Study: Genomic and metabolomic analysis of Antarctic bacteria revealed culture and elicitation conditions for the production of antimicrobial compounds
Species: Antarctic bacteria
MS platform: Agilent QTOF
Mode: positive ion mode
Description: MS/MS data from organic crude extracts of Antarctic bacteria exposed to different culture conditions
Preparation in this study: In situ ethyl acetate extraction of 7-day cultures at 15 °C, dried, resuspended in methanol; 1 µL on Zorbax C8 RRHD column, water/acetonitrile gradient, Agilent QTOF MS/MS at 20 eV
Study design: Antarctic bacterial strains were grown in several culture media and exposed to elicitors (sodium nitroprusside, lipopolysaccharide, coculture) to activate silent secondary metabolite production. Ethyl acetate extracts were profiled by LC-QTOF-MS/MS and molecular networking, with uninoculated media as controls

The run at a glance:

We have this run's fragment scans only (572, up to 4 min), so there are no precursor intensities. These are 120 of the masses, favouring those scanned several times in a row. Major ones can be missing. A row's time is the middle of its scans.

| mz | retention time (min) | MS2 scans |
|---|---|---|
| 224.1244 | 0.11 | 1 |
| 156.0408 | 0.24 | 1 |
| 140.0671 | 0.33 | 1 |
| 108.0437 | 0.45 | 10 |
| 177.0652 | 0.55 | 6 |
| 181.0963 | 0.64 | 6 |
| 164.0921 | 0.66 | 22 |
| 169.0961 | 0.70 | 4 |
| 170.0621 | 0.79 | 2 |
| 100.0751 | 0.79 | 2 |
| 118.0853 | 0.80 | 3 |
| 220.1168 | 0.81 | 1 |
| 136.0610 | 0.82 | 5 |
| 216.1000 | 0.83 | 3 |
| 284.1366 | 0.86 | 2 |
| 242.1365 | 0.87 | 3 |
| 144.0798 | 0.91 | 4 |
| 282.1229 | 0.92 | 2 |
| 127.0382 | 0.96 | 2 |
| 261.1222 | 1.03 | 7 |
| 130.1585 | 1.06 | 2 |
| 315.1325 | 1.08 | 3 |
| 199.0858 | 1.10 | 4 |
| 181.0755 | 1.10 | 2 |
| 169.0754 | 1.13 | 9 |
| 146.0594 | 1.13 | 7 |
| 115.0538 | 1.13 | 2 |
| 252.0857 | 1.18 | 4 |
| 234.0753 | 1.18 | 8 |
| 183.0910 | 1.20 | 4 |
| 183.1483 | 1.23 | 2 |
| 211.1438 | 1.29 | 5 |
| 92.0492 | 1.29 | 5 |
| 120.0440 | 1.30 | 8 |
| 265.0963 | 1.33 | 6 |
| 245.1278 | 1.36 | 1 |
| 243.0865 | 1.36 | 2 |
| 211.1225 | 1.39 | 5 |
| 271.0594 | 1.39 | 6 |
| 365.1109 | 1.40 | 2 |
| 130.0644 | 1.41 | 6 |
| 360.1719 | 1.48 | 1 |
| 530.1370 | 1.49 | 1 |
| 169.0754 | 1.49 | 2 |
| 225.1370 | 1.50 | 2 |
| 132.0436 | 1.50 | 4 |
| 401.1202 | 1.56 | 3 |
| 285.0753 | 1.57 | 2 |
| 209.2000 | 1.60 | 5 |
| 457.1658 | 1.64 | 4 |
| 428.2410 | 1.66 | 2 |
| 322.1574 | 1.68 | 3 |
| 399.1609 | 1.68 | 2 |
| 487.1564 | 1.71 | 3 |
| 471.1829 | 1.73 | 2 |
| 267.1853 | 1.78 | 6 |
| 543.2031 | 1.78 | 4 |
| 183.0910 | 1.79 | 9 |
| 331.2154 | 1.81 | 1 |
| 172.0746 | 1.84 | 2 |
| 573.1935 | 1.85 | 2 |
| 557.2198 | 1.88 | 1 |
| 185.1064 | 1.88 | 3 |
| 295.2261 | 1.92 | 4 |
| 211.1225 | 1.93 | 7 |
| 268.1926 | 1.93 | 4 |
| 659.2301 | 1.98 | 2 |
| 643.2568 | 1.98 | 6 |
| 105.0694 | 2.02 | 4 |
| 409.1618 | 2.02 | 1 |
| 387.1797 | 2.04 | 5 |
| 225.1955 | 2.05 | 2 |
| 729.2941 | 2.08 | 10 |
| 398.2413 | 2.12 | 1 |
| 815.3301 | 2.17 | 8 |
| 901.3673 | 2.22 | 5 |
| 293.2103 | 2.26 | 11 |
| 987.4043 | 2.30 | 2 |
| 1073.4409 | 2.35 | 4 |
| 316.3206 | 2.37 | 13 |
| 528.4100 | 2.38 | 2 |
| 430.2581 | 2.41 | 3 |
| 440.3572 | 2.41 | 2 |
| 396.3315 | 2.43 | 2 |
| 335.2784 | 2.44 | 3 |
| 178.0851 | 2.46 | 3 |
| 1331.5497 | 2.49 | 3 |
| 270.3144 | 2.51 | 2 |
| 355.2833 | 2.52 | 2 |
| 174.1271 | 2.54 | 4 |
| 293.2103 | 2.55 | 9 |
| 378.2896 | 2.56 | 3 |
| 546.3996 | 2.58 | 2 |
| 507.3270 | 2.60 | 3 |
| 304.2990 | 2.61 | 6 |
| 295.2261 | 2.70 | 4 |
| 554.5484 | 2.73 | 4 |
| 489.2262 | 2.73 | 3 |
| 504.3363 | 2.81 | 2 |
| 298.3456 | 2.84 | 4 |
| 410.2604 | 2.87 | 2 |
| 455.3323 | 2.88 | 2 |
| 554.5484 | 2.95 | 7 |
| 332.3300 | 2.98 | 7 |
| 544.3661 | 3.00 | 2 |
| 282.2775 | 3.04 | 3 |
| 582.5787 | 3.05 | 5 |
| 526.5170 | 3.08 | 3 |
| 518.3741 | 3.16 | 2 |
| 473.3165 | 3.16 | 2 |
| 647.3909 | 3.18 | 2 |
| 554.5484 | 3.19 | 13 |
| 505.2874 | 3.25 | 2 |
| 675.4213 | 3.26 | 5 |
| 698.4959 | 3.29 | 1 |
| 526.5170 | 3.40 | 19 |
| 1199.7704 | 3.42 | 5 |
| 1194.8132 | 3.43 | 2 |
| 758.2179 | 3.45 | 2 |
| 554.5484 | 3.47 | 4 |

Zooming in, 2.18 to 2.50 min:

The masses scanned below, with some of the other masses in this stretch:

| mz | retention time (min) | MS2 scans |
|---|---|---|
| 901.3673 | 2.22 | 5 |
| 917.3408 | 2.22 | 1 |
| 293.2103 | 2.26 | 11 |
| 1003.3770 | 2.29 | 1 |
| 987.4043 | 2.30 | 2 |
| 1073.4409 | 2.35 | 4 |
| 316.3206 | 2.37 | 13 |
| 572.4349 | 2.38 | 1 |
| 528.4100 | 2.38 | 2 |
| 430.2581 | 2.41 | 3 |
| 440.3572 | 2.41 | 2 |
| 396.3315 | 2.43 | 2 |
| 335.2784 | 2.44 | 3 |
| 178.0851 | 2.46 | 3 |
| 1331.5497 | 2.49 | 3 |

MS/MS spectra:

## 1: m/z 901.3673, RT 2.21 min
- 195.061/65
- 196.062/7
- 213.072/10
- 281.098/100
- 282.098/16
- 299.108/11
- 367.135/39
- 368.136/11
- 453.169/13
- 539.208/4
[M+Na]+ of C40H62O21, probably CC(O)CC(=O)OC(C)CC(=O)OC(C)CC(=O)OC(C)CC(=O)OC(C)CC(=O)OC(C)CC(=O)OC(C)CC(=O)OC(C)CC(=O)OC(C)CC(=O)OC(C)CC(=O)O. Likely class: Carboxylic acids and derivatives.
Candidates for C40H62O21 [M+Na]+, with the chance of each:
- 0.76 CC(O)CC(=O)OC(C)CC(=O)OC(C)CC(=O)OC(C)CC(=O)OC(C)CC(=O)OC(C)CC(=O)OC(C)CC(=O)OC(C)CC(=O)OC(C)CC(=O)OC(C)CC(=O)O
- 0.24 not listed
Peaks:
- m/z 281.098 C12H18NaO6+
- m/z 213.072 C8H14NaO5+
- m/z 195.061 C8H12NaO4+

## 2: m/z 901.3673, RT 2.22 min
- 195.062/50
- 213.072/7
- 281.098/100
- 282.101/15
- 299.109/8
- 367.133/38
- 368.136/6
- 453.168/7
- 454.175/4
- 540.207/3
[M+Na]+ of C40H62O21, probably CC(O)CC(=O)OC(C)CC(=O)OC(C)CC(=O)OC(C)CC(=O)OC(C)CC(=O)OC(C)CC(=O)OC(C)CC(=O)OC(C)CC(=O)OC(C)CC(=O)OC(C)CC(=O)O. Likely class: Carboxylic acids and derivatives.
Candidates for C40H62O21 [M+Na]+, with the chance of each:
- 0.76 CC(O)CC(=O)OC(C)CC(=O)OC(C)CC(=O)OC(C)CC(=O)OC(C)CC(=O)OC(C)CC(=O)OC(C)CC(=O)OC(C)CC(=O)OC(C)CC(=O)OC(C)CC(=O)O
- 0.24 not listed
Peaks:
- m/z 213.072 C8H14NaO5+
- m/z 195.062 C8H12NaO4+

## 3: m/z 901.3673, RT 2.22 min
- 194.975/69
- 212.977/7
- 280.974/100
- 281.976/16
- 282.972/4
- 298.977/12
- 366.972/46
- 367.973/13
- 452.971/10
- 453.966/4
[M+Na]+ of C40H62O21, probably CC(O)CC(=O)OC(C)CC(=O)OC(C)CC(=O)OC(C)CC(=O)OC(C)CC(=O)OC(C)CC(=O)OC(C)CC(=O)OC(C)CC(=O)OC(C)CC(=O)OC(C)CC(=O)O. Likely class: Carboxylic acids and derivatives. A better scan would help confirm this.
Candidates for C40H62O21 [M+Na]+, with the chance of each:
- 0.72 CC(O)CC(=O)OC(C)CC(=O)OC(C)CC(=O)OC(C)CC(=O)OC(C)CC(=O)OC(C)CC(=O)OC(C)CC(=O)OC(C)CC(=O)OC(C)CC(=O)OC(C)CC(=O)O
- 0.28 not listed

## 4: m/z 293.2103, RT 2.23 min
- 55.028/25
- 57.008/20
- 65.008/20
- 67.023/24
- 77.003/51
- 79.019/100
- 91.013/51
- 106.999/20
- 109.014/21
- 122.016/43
The ion is C18H29O3+. A better scan would help confirm this. Some main peaks are unassigned, so the spectrum may be mixed.

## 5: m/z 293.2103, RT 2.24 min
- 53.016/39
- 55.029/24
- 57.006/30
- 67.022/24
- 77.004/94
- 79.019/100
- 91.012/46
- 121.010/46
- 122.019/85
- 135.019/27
The ion is C18H29O3+. A better scan would help confirm this. Some main peaks are unassigned, so the spectrum may be mixed.

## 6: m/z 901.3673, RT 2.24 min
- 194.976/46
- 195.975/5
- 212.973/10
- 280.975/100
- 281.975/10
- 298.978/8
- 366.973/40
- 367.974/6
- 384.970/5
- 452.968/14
[M+Na]+ of C40H62O21, probably CC(O)CC(=O)OC(C)CC(=O)OC(C)CC(=O)OC(C)CC(=O)OC(C)CC(=O)OC(C)CC(=O)OC(C)CC(=O)OC(C)CC(=O)OC(C)CC(=O)OC(C)CC(=O)O. Likely class: Carboxylic acids and derivatives. A better scan would help confirm this.
Candidates for C40H62O21 [M+Na]+, with the chance of each:
- 0.72 CC(O)CC(=O)OC(C)CC(=O)OC(C)CC(=O)OC(C)CC(=O)OC(C)CC(=O)OC(C)CC(=O)OC(C)CC(=O)OC(C)CC(=O)OC(C)CC(=O)OC(C)CC(=O)O
- 0.28 not listed

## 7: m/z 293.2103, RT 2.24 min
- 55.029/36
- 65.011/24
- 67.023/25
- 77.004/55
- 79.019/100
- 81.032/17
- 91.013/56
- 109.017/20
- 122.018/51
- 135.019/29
The ion is C18H29O3+. A better scan would help confirm this. Some main peaks are unassigned, so the spectrum may be mixed.

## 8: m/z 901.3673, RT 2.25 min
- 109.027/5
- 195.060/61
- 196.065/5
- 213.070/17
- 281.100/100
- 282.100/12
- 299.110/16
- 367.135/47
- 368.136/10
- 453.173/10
[M+Na]+ of C40H62O21, probably CC(O)CC(=O)OC(C)CC(=O)OC(C)CC(=O)OC(C)CC(=O)OC(C)CC(=O)OC(C)CC(=O)OC(C)CC(=O)OC(C)CC(=O)OC(C)CC(=O)OC(C)CC(=O)O. Likely class: Carboxylic acids and derivatives.
Candidates for C40H62O21 [M+Na]+, with the chance of each:
- 0.75 CC(O)CC(=O)OC(C)CC(=O)OC(C)CC(=O)OC(C)CC(=O)OC(C)CC(=O)OC(C)CC(=O)OC(C)CC(=O)OC(C)CC(=O)OC(C)CC(=O)OC(C)CC(=O)O
- 0.25 not listed
Peaks:
- m/z 213.070 C17H9+

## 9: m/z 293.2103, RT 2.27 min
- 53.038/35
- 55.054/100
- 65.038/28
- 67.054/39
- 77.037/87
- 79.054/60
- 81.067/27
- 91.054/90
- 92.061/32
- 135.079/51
Likely formula C18H28O3 ([M+H]+, ion C18H29O3+).
Peaks:
- m/z 135.079 C9H11O+ loss of C9H18O2
- m/z 91.054 C7H7+
- m/z 79.054 C6H7+
- m/z 67.054 C5H7+
- m/z 65.038 C5H5+
- m/z 55.054 C4H7+
- m/z 53.038 C4H5+

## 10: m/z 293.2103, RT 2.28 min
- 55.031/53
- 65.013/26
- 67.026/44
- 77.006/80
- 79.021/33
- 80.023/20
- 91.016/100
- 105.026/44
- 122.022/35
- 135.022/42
The ion is C18H29O3+. A better scan would help confirm this. Some main peaks are unassigned, so the spectrum may be mixed.

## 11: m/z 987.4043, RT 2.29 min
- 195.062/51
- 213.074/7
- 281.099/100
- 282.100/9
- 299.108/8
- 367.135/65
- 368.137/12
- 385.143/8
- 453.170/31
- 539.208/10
Likely formula C44H68O23 ([M+Na]+, ion C44H68NaO23+). Likely class: Carboxylic acids and derivatives.
Candidates for C44H68O23 [M+Na]+, with the chance of each:
- 0.22 CC(O)CC(=O)OC(C)CC(=O)OC(C)CC(=O)OC(C)CC(=O)OC(C)CC(=O)OC(C)CC(=O)OC(C)CC(=O)OC(C)CC(=O)OC(C)CC(=O)OC(C)CC(=O)OC(C)CC(=O)O (in silico)
- 0.78 not listed
Peaks:
- m/z 195.062 C8H12NaO4+

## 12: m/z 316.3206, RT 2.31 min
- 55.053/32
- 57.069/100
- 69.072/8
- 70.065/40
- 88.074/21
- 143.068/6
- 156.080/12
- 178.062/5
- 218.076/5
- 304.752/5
[M+H]+ of C19H41NO2; a weak lead is 2-[2-hydroxyethyl(pentadecyl)amino]ethanol, CCCCCCCCCCCCCCCN(CCO)CCO or something close to it. Likely class: Organonitrogen compounds.
Peaks:
- m/z 70.065 C4H8N+
- m/z 57.069 C4H9+
- m/z 55.053 C4H7+

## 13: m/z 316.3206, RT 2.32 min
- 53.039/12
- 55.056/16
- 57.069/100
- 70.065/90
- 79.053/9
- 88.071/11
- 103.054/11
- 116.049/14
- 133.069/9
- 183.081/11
[M+H]+ of C19H41NO2; a weak lead is 2-[2-hydroxyethyl(pentadecyl)amino]ethanol, CCCCCCCCCCCCCCCN(CCO)CCO or something close to it. Likely class: Organonitrogen compounds.
Peaks:
- m/z 79.053 C6H7+
- m/z 70.065 C4H8N+
- m/z 57.069 C4H9+
- m/z 55.056 C4H7+
- m/z 53.039 C4H5+

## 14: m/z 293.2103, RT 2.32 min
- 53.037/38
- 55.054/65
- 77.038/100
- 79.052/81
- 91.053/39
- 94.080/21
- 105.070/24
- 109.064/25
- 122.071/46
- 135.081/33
Likely formula C18H28O3 ([M+H]+, ion C18H29O3+).
Peaks:
- m/z 135.081 C9H11O+ loss of C9H18O2
- m/z 109.064 C7H9O+ loss of C11H20O2
- m/z 105.070 C8H9+ loss of C10H20O3
- m/z 91.053 C7H7+
- m/z 77.038 C6H5+
- m/z 55.054 C4H7+
- m/z 53.037 C4H5+

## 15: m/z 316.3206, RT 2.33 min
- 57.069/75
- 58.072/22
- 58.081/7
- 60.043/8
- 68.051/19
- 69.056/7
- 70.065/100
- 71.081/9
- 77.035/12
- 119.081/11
The ion is C19H42NO2+. A better scan would help confirm this.
Peaks:
- m/z 70.065 C4H8N+
- m/z 60.043 C2H6NO+
- m/z 57.069 C4H9+

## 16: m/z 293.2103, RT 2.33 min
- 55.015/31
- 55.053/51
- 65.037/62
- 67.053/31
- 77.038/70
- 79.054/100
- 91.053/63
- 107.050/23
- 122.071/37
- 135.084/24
Likely formula C18H28O3 ([M+H]+, ion C18H29O3+).
Peaks:
- m/z 107.050 C7H7O+ loss of C11H22O2
- m/z 91.053 C7H7+
- m/z 79.054 C6H7+
- m/z 77.038 C6H5+
- m/z 67.053 C5H7+
- m/z 55.053 C4H7+

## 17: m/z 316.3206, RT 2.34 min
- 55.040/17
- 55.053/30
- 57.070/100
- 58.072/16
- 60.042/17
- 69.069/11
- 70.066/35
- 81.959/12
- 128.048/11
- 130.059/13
[M+H]+ of C19H41NO2; a weak lead is 2-[2-hydroxyethyl(pentadecyl)amino]ethanol, CCCCCCCCCCCCCCCN(CCO)CCO or something close to it. Likely class: Organonitrogen compounds.
Peaks:
- m/z 70.066 C4H8N+
- m/z 69.069 C5H9+
- m/z 57.070 C4H9+
- m/z 55.053 C4H7+

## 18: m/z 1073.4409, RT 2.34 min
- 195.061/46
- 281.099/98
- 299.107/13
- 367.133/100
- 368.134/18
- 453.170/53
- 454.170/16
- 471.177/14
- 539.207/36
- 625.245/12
Likely formula C48H74O25 ([M+Na]+, ion C48H74NaO25+). Likely class: Carboxylic acids and derivatives.
Candidates for C48H74O25 [M+Na]+, with the chance of each:
- 0.22 CC(O)CC(=O)OC(C)CC(=O)OC(C)CC(=O)OC(C)CC(=O)OC(C)CC(=O)OC(C)CC(=O)OC(C)CC(=O)OC(C)CC(=O)OC(C)CC(=O)OC(C)CC(=O)OC(C)CC(=O)OC(C)CC(=O)O (in silico)
- 0.78 not listed
Peaks:
- m/z 195.061 C8H12NaO4+

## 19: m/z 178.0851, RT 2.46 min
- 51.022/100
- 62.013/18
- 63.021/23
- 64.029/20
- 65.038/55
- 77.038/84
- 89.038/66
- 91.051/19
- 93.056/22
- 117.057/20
Likely formula C10H11NO2 ([M+H]+, ion C10H12NO2+).
Peaks:
- m/z 89.038 C7H5+ loss of C3H7NO2
- m/z 77.038 C6H5+ loss of C4H7NO2
- m/z 65.038 C5H5+ loss of C5H7NO2
- m/z 63.021 C5H3+ loss of C5H9NO2
- m/z 51.022 C4H3+ loss of C6H9NO2

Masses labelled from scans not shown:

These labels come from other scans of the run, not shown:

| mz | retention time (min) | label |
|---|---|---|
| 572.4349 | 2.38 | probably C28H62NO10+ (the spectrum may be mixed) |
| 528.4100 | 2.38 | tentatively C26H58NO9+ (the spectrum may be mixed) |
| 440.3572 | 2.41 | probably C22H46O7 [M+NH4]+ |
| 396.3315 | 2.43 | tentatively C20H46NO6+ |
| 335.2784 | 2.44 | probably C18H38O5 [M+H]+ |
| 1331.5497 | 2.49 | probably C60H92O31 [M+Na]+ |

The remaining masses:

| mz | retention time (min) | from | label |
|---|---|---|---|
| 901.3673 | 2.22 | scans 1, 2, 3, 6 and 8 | likely CC(O)CC(=O)OC(C)CC(=O)OC(C)CC(=O)OC(C)CC(=O)OC(C)CC(=O)OC(C)CC(=O)OC(C)CC(=O)OC(C)CC(=O)OC(C)CC(=O)OC(C)CC(=O)O, C40H62O21 [M+Na]+ |
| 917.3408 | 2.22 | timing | probably [M+K]+ of the molecule that gives 901.3673 (C40H62O21) |
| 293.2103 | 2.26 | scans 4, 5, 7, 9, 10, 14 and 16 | probably C18H28O3 [M+H]+ |
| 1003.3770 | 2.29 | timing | probably [M+K]+ of the molecule that gives 987.4043 (C44H68O23) |
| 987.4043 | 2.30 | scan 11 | probably C44H68O23 [M+Na]+ |
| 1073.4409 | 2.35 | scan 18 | probably C48H74O25 [M+Na]+ |
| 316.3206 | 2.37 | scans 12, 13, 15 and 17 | tentatively 2-[2-hydroxyethyl(pentadecyl)amino]ethanol or an isomer, C19H41NO2 [M+H]+, usually a lab contaminant |
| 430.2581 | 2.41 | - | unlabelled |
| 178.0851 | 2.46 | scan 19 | probably C10H11NO2 [M+H]+ |

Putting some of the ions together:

- At 2.22 min, 2 masses probably come from one molecule, likely CC(O)CC(=O)OC(C)CC(=O)OC(C)CC(=O)OC(C)CC(=O)OC(C)CC(=O)OC(C)CC(=O)OC(C)CC(=O)OC(C)CC(=O)OC(C)CC(=O)OC(C)CC(=O)O (C40H62O21): 901.3673 [M+Na]+ and 917.3408 [M+K]+.
- At 2.30 min, 2 masses probably come from one molecule, C44H68O23: 987.4043 [M+Na]+ and 1003.3770 [M+K]+.